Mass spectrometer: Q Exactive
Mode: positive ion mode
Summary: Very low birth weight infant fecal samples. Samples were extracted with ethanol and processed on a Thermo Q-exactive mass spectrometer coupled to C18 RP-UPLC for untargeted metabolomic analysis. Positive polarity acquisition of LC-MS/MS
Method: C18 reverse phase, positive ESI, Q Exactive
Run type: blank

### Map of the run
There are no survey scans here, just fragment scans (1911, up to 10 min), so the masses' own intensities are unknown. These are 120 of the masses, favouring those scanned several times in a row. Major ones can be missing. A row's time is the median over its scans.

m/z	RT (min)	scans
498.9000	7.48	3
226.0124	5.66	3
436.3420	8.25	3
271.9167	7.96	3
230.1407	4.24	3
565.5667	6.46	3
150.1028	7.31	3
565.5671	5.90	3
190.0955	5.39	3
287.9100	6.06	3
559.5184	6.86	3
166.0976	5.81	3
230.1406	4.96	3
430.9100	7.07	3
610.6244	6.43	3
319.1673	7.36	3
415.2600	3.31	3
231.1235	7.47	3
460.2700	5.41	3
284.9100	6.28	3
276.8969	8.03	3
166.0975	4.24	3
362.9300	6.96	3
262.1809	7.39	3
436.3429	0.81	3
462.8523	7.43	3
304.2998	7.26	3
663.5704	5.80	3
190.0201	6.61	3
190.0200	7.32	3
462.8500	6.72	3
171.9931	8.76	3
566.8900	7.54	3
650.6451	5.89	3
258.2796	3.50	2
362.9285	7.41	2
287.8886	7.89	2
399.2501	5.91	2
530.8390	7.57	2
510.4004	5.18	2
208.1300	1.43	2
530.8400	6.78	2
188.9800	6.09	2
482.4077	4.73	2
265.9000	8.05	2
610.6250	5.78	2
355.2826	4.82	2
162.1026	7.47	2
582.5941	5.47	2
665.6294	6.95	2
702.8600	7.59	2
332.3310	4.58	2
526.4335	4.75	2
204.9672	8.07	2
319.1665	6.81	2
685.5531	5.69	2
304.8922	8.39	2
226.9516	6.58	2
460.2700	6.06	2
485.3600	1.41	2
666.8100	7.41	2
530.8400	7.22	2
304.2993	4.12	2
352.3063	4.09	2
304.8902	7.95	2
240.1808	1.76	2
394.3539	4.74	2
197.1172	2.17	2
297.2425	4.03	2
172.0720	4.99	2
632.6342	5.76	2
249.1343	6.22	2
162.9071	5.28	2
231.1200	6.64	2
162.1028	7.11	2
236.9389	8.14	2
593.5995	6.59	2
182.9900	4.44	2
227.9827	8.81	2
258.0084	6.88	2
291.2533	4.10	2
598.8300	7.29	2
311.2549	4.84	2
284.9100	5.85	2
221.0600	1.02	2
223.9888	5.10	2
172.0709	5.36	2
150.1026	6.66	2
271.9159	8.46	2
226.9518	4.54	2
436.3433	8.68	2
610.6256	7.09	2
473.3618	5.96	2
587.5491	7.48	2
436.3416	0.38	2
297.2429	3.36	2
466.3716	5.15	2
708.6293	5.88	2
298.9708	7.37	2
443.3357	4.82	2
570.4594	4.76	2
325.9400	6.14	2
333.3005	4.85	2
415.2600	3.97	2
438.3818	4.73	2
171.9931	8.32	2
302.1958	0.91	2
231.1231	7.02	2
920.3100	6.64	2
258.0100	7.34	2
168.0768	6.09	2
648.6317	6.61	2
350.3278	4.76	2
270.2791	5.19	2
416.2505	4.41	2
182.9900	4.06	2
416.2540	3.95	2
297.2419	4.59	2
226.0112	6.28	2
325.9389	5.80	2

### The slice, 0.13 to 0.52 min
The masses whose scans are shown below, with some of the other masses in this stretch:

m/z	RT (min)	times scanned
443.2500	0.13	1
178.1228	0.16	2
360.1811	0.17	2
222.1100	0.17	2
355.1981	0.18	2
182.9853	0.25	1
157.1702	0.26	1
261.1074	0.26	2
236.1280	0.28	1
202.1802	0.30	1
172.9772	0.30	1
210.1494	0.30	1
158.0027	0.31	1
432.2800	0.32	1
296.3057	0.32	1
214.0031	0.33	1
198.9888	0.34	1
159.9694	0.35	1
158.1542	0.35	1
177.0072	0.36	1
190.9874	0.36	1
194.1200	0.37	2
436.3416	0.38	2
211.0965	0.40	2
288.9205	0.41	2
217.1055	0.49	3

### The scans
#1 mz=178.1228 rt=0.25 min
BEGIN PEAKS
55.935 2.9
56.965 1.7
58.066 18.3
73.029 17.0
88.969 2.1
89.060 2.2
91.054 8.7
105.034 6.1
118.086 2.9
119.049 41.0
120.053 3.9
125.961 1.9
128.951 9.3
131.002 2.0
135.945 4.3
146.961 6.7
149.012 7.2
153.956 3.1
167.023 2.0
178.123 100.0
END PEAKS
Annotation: Tentatively trimethyl(phenacyl)azanium, C[N+](C)(C)CC(=O)c1ccccc1 or a related isomer (C11H16NO, [M]+). Estimated probability 0.51.
Ranked candidates for C11H16NO [M]+: trimethyl(phenacyl)azanium, C[N+](C)(C)CC(=O)c1ccccc1 0.26; other 0.74
Fragment ions: 178.123: precursor; 119.049: C8H7O+; 105.034: C7H5O+; 91.054: C7H7+; 58.066: C3H8N+

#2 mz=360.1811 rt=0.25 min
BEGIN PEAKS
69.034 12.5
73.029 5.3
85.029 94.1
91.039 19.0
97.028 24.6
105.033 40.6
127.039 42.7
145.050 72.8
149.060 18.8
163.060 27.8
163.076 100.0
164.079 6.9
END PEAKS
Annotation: Tentatively Di(propylene glycol) dibenzoate, CC(COCC(C)OC(=O)c1ccccc1)OC(=O)c1ccccc1 or a related isomer (C20H22O5, [M+NH4]+). Estimated probability 0.64.
Ranked candidates for C20H22O5 [M+NH4]+: Di(propylene glycol) dibenzoate, CC(COCC(C)OC(=O)c1ccccc1)OC(=O)c1ccccc1 0.32; 2-(2-benzoyloxypropoxy)propyl benzoate, CC(COC(=O)c1ccccc1)OCC(C)OC(=O)c1ccccc1 0.17; 2-(1-benzoyloxypropan-2-yloxy)propyl benzoate, CC(COC(=O)c1ccccc1)OC(C)COC(=O)c1ccccc1 0.09; 3-(3-benzoyloxypropoxy)propyl benzoate, O=C(OCCCOCCCOC(=O)c1ccccc1)c1ccccc1 0.05; other 0.37
Fragment ions: 163.076: C10H11O2+; 163.060: C6H11O5+; 149.060: C9H9O2+; 145.050: C6H9O4+; 127.039: C6H7O3+; 105.033: C7H5O+; 97.028: C5H5O2+; 91.039: C3H7O3+; 85.029: C4H5O2+; 73.029: C3H5O2+; 69.034: C4H5O+

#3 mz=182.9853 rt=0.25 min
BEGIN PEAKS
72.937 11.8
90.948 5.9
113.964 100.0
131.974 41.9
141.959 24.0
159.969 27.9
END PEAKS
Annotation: Reads as inorganic or metal-containing ion. Estimated probability 0.80.

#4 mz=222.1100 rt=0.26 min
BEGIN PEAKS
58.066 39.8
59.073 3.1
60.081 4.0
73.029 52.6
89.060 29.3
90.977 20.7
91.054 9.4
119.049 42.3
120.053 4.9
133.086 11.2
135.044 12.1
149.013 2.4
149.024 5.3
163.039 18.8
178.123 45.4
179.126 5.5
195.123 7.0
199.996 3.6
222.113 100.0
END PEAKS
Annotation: C12H16NO3+; most likely C12H15NO3 as [M+H]+. No structure assigned. Estimated probability 0.88.
Fragment ions: 222.113: precursor; 178.123: C11H16NO+; 163.039: C9H7O3+; 149.024: C8H5O3+; 135.044: C8H7O2+; 119.049: C8H7O+; 91.054: C7H7+; 73.029: C3H5O2+; 60.081: C3H10N+; 58.066: C3H8N+

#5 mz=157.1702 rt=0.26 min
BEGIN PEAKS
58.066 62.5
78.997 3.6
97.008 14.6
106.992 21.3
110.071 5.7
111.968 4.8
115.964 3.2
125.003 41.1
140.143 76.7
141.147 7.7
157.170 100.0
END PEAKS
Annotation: Tentatively 4-Amino-2,2,6,6-tetramethylpyridine, CC1(C)CC(N)CC(C)(C)N1 or a related isomer (C9H20N2, [M+H]+). Estimated probability 0.58.
Ranked candidates for C9H20N2 [M+H]+: 4-Amino-2,2,6,6-tetramethylpyridine, CC1(C)CC(N)CC(C)(C)N1 0.49; other 0.51
Fragment ions: 157.170: precursor; 140.143: C9H18N+; 58.066: C3H8N+

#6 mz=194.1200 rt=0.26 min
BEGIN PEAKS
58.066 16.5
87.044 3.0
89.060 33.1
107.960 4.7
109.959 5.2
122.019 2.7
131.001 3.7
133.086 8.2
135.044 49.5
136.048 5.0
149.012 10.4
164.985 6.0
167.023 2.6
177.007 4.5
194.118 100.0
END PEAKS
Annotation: By mass alone: 89.060 C4H9O2+, 58.066 C3H8N+.

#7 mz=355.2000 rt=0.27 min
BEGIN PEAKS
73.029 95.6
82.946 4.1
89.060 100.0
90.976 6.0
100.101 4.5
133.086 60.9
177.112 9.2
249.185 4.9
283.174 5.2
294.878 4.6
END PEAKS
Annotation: By mass alone: 89.060 C4H9O2+, 73.029 C3H5O2+.

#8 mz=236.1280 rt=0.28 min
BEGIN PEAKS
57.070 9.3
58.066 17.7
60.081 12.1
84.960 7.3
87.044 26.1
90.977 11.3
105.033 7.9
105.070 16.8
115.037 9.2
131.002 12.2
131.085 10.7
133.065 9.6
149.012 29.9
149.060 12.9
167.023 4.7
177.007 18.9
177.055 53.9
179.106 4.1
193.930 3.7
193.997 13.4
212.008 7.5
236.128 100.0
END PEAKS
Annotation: Ion formula probably C13H18NO3+. The call may need more than this one scan. Estimated probability 0.54.
Fragment ions: 236.128: precursor; 179.106: C11H15O2+; 177.055: C10H9O3+; 149.060: C9H9O2+; 133.065: C9H9O+; 131.085: C10H11+; 105.070: C8H9+; 105.033: C7H5O+; 87.044: C4H7O2+; 60.081: C3H10N+; 58.066: C3H8N+; 57.070: C4H9+

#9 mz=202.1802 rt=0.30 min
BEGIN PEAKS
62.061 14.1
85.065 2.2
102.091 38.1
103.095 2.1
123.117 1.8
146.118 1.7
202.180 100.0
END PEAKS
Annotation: Likely 4-Hydroxy-1-(2-hydroxyethyl)-2,2,6,6-tetramethylpiperidine, CC1(C)CC(O)CC(C)(C)N1CCO (C11H23NO2, [M+H]+). Estimated probability 0.78.
Ranked candidates for C11H23NO2 [M+H]+: 4-Hydroxy-1-(2-hydroxyethyl)-2,2,6,6-tetramethylpiperidine, CC1(C)CC(O)CC(C)(C)N1CCO 0.78; 1-(2-hydroxyethyl)-2,2,5,6-tetramethylpiperidin-4-ol, CC1C(O)CC(C)(C)N(CCO)C1C 0.04; 1-(2-hydroxyethyl)-2,2,5,5-tetramethylpiperidin-4-ol, CC1(C)CN(CCO)C(C)(C)CC1O 0.04; other 0.14
Fragment ions: 202.180: precursor; 146.118: C7H16NO2+; 123.117: C9H15+; 102.091: C5H12NO+; 85.065: C5H9O+; 62.061: C2H8NO+

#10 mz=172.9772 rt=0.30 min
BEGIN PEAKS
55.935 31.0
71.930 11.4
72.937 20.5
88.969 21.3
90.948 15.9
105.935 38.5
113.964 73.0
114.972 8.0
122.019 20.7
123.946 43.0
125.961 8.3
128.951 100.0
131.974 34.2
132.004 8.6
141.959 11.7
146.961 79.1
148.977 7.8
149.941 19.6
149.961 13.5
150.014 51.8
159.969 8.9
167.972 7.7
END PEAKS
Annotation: Reads as inorganic or metal-containing ion. Estimated probability 0.80.

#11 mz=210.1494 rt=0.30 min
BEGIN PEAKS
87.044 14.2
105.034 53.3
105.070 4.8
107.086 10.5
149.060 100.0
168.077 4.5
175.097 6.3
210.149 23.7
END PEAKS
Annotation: The ion is C12H20NO2+. This scan alone may not settle the call.

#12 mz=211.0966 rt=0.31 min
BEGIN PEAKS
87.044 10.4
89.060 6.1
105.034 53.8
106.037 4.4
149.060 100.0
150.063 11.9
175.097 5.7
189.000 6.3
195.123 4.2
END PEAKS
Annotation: Tentatively 2-(2-Hydroxyethoxy)ethyl benzoate, O=C(OCCOCCO)c1ccccc1 or a related isomer (C11H14O4, [M+H]+). Estimated probability 0.52.
Ranked candidates for C11H14O4 [M+H]+: 2-(2-Hydroxyethoxy)ethyl benzoate, O=C(OCCOCCO)c1ccccc1 0.43; other 0.57
Fragment ions: 149.060: C9H9O2+; 105.034: C7H5O+; 89.060: C4H9O2+; 87.044: C4H7O2+

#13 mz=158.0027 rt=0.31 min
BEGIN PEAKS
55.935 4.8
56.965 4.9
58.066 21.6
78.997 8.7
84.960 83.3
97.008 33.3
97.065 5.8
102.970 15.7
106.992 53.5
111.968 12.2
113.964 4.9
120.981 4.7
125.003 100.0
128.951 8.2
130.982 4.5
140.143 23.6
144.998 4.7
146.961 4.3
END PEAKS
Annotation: No confident match or formula.

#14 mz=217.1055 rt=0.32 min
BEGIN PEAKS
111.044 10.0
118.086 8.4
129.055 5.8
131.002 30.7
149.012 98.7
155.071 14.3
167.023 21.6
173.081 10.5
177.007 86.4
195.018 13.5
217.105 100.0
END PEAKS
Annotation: Ion formula probably C9H14N4NaO+. This scan alone may not settle the call. Some main peaks are unassigned, so the spectrum may be mixed.

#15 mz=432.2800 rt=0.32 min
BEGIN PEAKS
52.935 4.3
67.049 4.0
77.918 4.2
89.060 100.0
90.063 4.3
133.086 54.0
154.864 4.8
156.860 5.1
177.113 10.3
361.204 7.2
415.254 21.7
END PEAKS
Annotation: Likely Nonaethylene glycol, OCCOCCOCCOCCOCCOCCOCCOCCOCCO (C18H38O10, [M+NH4]+). Estimated probability 0.86. Class: Organooxygen compounds.
Ranked candidates for C18H38O10 [M+NH4]+: Nonaethylene glycol, OCCOCCOCCOCCOCCOCCOCCOCCOCCO 0.86; other 0.14
Fragment ions: 415.254: C18H39O10+; 177.113: C8H17O4+; 133.086: C6H13O3+; 89.060: C4H9O2+

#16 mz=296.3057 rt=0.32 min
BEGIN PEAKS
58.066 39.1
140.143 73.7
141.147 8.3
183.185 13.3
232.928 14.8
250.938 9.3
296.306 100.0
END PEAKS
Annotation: Ion formula probably C18H38N3+. Estimated probability 0.68.
Fragment ions: 296.306: precursor; 183.185: C11H23N2+; 140.143: C9H18N+; 58.066: C3H8N+

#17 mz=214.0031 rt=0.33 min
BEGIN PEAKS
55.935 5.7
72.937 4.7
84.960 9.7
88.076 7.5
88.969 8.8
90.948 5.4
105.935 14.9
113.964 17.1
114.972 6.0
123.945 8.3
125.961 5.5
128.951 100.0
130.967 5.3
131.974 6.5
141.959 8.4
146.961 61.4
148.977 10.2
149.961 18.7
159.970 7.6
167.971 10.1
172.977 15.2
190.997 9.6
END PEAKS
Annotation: Reads as inorganic or metal-containing ion. Estimated probability 0.80.

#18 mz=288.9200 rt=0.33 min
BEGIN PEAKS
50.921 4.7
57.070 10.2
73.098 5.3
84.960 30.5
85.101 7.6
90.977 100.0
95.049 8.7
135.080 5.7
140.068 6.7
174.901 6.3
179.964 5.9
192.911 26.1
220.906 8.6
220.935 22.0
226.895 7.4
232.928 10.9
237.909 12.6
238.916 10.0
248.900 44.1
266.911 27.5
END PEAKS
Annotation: Reads as inorganic or metal-containing ion. Estimated probability 0.80.

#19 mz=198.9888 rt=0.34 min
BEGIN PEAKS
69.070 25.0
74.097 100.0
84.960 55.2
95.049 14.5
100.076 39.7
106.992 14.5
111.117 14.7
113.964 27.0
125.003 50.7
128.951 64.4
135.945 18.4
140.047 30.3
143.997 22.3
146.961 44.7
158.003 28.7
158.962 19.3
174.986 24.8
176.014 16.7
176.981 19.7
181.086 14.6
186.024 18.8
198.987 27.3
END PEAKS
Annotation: Probably not a sample metabolite as such: calcium adduct ion, CaC4H8O5Na+. Estimated probability 0.62.

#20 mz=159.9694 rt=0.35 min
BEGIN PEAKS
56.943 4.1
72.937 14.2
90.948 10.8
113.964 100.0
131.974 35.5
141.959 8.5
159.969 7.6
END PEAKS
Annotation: Reads as inorganic or metal-containing ion. Estimated probability 0.80.

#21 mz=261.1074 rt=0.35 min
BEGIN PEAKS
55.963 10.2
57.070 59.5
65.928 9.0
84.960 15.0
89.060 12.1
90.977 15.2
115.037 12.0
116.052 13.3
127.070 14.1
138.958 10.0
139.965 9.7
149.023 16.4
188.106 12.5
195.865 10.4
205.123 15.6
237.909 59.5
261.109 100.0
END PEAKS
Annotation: By mass alone: 89.060 C4H9O2+, 57.070 C4H9+.

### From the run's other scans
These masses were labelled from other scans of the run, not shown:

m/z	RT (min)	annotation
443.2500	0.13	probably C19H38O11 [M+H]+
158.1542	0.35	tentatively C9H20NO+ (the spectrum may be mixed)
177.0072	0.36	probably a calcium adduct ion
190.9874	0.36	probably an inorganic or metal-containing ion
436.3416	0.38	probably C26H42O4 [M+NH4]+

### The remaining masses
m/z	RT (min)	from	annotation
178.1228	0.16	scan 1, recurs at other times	tentatively trimethyl(phenacyl)azanium or an isomer, C11H16NO [M]+ (perhaps background, or a peak's tail)
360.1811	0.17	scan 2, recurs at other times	tentatively Di(propylene glycol) dibenzoate or an isomer, C20H22O5 [M+NH4]+, usually a lab contaminant (perhaps background, or a peak's tail)
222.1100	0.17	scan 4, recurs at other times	probably C12H15NO3 [M+H]+ (perhaps background, or a peak's tail)
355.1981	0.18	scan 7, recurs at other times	unknown (perhaps background, or a peak's tail)
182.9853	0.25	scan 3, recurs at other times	probably an inorganic or metal-containing ion (perhaps background, or a peak's tail)
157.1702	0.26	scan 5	tentatively 4-Amino-2,2,6,6-tetramethylpyridine or an isomer, C9H20N2 [M+H]+, usually a lab contaminant
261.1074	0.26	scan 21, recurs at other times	unknown (perhaps background, or a peak's tail)
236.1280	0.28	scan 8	tentatively C13H18NO3+
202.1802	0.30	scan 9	likely 4-Hydroxy-1-(2-hydroxyethyl)-2,2,6,6-tetramethylpiperidine, C11H23NO2 [M+H]+, usually a lab contaminant
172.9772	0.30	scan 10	probably an inorganic or metal-containing ion
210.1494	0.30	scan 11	probably C12H20NO2+
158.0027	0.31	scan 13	unknown
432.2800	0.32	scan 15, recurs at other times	likely Nonaethylene glycol, C18H38O10 [M+NH4]+, usually a lab contaminant (perhaps background, or a peak's tail)
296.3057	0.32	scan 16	tentatively C18H38N3+
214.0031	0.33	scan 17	probably an inorganic or metal-containing ion
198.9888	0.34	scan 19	probably a calcium adduct ion
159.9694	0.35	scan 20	probably an inorganic or metal-containing ion
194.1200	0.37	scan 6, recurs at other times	unknown (perhaps background, or a peak's tail)
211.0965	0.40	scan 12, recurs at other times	tentatively 2-(2-Hydroxyethoxy)ethyl benzoate or an isomer, C11H14O4 [M+H]+, usually a lab contaminant (perhaps background, or a peak's tail)
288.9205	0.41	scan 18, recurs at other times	probably an inorganic or metal-containing ion (perhaps background, or a peak's tail)
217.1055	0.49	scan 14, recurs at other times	tentatively C9H14N4NaO+ (the spectrum may be mixed) (perhaps background, or a peak's tail)